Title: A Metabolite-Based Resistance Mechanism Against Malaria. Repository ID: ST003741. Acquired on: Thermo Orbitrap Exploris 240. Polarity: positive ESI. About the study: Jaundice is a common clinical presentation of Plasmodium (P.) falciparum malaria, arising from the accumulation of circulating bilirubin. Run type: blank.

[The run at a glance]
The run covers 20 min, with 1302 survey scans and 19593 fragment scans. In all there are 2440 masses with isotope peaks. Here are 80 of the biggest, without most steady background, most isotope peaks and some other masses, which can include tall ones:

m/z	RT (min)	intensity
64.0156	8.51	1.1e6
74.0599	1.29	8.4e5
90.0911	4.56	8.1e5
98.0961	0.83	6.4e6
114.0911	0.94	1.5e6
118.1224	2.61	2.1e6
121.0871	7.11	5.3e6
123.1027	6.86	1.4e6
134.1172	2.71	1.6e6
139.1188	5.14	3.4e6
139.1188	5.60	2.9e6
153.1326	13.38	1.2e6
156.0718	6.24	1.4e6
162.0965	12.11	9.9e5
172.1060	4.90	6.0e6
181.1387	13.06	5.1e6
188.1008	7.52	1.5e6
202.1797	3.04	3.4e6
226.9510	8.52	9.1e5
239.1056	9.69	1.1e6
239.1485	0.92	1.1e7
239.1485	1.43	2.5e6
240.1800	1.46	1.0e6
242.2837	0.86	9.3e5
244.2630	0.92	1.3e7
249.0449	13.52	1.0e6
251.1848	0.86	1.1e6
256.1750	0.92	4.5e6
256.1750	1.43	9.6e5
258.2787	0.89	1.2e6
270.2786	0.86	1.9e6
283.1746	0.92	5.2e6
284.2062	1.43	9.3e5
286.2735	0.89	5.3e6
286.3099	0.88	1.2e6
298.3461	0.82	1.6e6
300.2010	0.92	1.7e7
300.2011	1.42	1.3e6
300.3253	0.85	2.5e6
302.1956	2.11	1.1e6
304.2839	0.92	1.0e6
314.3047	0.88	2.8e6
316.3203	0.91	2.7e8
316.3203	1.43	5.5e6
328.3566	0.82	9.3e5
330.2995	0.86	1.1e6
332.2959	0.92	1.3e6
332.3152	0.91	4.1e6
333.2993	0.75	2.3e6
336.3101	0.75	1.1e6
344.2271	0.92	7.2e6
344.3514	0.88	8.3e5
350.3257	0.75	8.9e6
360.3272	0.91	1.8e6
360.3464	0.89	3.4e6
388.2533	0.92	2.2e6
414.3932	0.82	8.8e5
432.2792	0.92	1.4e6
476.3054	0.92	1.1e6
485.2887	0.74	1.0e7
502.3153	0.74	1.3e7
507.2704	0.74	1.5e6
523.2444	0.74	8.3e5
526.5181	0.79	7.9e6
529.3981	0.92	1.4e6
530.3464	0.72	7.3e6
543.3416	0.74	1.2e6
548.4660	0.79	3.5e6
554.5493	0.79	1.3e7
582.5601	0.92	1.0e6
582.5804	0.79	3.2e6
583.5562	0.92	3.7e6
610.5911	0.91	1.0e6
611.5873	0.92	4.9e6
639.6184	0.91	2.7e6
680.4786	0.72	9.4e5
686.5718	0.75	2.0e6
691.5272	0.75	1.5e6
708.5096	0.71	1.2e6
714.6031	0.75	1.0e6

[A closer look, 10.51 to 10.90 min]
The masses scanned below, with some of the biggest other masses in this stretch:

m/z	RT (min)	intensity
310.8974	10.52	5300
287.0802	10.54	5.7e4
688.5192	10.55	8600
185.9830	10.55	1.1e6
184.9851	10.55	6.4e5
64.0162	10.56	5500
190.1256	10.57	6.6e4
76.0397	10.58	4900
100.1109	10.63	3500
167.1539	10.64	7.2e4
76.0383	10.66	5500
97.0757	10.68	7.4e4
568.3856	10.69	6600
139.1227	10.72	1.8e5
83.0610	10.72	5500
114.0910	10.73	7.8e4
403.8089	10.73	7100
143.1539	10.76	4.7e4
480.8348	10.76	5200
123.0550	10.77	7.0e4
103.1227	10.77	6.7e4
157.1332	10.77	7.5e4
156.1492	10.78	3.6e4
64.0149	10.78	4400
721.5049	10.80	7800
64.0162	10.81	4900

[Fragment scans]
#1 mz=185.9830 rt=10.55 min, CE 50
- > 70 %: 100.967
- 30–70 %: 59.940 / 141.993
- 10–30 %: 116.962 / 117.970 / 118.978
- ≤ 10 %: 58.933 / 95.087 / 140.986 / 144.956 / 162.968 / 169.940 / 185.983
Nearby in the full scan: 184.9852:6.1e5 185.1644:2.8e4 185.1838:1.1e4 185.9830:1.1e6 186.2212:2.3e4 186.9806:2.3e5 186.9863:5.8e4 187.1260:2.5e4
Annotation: Reads as inorganic or metal-containing ion.

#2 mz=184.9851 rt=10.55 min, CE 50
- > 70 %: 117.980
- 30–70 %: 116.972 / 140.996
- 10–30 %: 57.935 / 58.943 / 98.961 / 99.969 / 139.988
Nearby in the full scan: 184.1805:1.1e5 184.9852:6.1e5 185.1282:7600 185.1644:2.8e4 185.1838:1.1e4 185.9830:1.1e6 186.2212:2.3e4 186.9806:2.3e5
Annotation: Reads as inorganic or metal-containing ion.

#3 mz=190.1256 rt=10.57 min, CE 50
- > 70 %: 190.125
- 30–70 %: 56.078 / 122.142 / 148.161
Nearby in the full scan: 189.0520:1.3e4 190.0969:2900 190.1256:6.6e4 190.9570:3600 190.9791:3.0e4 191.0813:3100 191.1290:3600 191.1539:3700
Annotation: Ion formula probably C9H20NOS+. A better scan would help confirm this. Much of the strong signal is not assigned to this ion.

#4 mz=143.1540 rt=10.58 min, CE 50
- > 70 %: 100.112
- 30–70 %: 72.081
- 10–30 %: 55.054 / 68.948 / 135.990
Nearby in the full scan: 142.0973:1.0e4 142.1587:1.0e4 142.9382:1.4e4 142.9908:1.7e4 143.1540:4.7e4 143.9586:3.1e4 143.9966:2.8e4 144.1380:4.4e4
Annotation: Likely formula C8H18N2 ([M+H]+, ion C8H19N2+).
Assigned peaks: 100.112 C6H14N+; 72.081 C4H10N+; 55.054 C4H7+

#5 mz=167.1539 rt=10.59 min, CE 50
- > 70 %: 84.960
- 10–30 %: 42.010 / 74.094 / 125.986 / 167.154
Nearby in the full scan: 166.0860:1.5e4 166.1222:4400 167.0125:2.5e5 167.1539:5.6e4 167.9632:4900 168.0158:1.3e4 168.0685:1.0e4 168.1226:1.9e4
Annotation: Reads as inorganic or metal-containing ion. A better scan would help confirm this. The spectrum may be mixed.

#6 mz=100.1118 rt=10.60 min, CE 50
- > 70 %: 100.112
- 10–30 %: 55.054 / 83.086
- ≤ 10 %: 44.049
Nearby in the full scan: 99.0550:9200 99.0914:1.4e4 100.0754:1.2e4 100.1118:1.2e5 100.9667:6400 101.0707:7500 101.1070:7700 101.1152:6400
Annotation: Likely formula C6H13N ([M+H]+, ion C6H14N+).
Structure candidates for C6H13N [M+H]+, most likely first: Cyclohexylamine, NC1CCCCC1: 0.08; CC1CCCCN1: 0.07; not listed: 0.85
Assigned peaks: 100.112 precursor; 83.086 C6H11+; 55.054 C4H7+; 44.049 C2H6N+

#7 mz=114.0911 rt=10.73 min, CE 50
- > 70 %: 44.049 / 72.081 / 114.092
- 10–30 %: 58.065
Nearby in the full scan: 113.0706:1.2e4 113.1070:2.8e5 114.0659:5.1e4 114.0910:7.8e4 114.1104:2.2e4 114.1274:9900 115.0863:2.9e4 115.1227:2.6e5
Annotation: Likely formula C6H11NO ([M+H]+, ion C6H12NO+). The spectrum may be mixed.
Assigned peaks: 114.092 precursor; 72.081 C4H10N+; 58.065 C3H8N+; 44.049 C2H6N+

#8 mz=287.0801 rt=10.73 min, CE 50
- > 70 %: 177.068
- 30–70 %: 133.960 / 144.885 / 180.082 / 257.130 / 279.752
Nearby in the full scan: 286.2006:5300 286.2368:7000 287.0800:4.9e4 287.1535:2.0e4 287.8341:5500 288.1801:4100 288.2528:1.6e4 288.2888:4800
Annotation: Tentatively CCC1(COP(C)(=O)OC)COP(C)(=O)OC1 (C9H20O6P2, [M+H]+). A better scan would help confirm this.
Structure candidates for C9H20O6P2 [M+H]+, most likely first: CCC1(COP(C)(=O)OC)COP(C)(=O)OC1: 0.66; not listed: 0.34
Assigned peaks: 177.068 C7H14O3P+

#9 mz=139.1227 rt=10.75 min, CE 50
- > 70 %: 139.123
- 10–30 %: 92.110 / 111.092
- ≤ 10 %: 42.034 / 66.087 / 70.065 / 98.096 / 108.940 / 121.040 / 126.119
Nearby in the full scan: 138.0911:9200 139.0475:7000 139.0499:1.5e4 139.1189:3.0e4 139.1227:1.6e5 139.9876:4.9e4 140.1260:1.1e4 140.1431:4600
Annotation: The ion is C8H15N2+.

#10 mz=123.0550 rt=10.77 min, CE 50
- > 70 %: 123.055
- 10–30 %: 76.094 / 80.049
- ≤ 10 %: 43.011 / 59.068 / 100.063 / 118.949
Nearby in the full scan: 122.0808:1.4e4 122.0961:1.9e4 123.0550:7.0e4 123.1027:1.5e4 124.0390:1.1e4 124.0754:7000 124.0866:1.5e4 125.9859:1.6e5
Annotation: Ion formula probably C6H7N2O+.

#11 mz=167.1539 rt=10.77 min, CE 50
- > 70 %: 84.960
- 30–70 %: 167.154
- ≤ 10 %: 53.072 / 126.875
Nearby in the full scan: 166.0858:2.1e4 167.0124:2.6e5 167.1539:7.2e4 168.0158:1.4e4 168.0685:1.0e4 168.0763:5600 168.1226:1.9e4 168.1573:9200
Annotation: Reads as inorganic or metal-containing ion. A better scan would help confirm this. The spectrum may be mixed.

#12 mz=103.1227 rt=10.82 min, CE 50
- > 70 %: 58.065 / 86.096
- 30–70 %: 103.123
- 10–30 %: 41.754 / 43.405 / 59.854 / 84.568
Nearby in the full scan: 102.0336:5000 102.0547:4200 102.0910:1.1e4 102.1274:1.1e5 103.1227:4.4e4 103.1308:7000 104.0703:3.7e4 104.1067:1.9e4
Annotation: Likely formula C5H14N2 ([M+H]+, ion C5H15N2+). Likely class: Organonitrogen compounds.
Structure candidates for C5H14N2 [M+H]+, most likely first: Dimethylaminopropylamine, CN(C)CCCN: 0.33; N'-ethylpropane-1,3-diamine, CCNCCCN: 0.04; not listed: 0.63
Assigned peaks: 103.123 precursor; 86.096 C5H12N+; 58.065 C3H8N+

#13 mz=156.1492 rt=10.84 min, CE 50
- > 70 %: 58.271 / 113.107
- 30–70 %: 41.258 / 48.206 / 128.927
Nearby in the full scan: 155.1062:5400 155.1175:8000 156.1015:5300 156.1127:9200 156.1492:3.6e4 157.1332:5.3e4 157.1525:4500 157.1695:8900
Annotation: The ion is C8H18N3+. A better scan would help confirm this. Much of the strong signal is not assigned to this ion.

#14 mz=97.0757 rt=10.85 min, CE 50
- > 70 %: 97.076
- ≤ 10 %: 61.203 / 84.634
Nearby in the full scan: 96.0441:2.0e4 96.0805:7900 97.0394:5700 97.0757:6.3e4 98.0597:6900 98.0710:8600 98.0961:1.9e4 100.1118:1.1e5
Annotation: The ion is C5H9N2+. A better scan would help confirm this.

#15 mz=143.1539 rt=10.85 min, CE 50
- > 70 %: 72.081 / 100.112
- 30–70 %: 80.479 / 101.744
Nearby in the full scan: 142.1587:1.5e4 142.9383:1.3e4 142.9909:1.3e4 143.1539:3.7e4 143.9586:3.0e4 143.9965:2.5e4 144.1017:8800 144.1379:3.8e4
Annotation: The ion is C8H19N2+.
Assigned peaks: 100.112 C6H14N+; 72.081 C4H10N+

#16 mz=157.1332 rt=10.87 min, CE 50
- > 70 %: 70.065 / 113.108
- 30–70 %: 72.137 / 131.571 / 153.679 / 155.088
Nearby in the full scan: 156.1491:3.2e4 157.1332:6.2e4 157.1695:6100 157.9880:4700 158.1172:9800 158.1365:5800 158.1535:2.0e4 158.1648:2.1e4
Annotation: Likely formula C8H16N2O ([M+H]+, ion C8H17N2O+). Much of the strong signal is not assigned to this ion.

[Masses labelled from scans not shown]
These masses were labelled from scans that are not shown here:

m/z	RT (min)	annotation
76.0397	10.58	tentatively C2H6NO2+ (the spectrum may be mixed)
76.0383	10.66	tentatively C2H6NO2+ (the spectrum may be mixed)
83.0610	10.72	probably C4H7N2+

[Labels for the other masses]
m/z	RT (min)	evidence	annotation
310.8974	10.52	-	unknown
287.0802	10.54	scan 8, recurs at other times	tentatively CCC1(COP(C)(=O)OC)COP(C)(=O)OC1, C9H20O6P2 [M+H]+, usually a lab contaminant (perhaps background, or a peak's tail)
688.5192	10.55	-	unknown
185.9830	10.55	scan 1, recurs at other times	probably an inorganic or metal-containing ion (perhaps background, or a peak's tail)
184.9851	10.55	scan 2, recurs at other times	probably an inorganic or metal-containing ion (perhaps background, or a peak's tail)
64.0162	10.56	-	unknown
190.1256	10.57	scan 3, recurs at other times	tentatively C9H20NOS+ (the spectrum may be mixed) (perhaps background, or a peak's tail)
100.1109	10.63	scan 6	probably C6H13N [M+H]+
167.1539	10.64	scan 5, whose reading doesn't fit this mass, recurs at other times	unknown (perhaps background, or a peak's tail)
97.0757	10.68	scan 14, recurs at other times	probably C5H9N2+ (perhaps background, or a peak's tail)
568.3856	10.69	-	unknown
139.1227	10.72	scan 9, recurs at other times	probably C8H15N2+ (perhaps background, or a peak's tail)
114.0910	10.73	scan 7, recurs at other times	probably C6H11NO [M+H]+ (the spectrum may be mixed) (perhaps background, or a peak's tail)
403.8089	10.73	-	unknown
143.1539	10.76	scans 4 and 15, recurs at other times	probably C8H18N2 [M+H]+ (perhaps background, or a peak's tail)
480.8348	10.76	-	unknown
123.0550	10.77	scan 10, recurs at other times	tentatively C6H7N2O+ (perhaps background, or a peak's tail)
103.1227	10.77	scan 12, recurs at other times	probably C5H14N2 [M+H]+ (perhaps background, or a peak's tail)
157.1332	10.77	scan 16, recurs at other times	probably C8H16N2O [M+H]+ (the spectrum may be mixed) (perhaps background, or a peak's tail)
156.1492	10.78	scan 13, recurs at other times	probably C8H18N3+ (the spectrum may be mixed) (perhaps background, or a peak's tail)
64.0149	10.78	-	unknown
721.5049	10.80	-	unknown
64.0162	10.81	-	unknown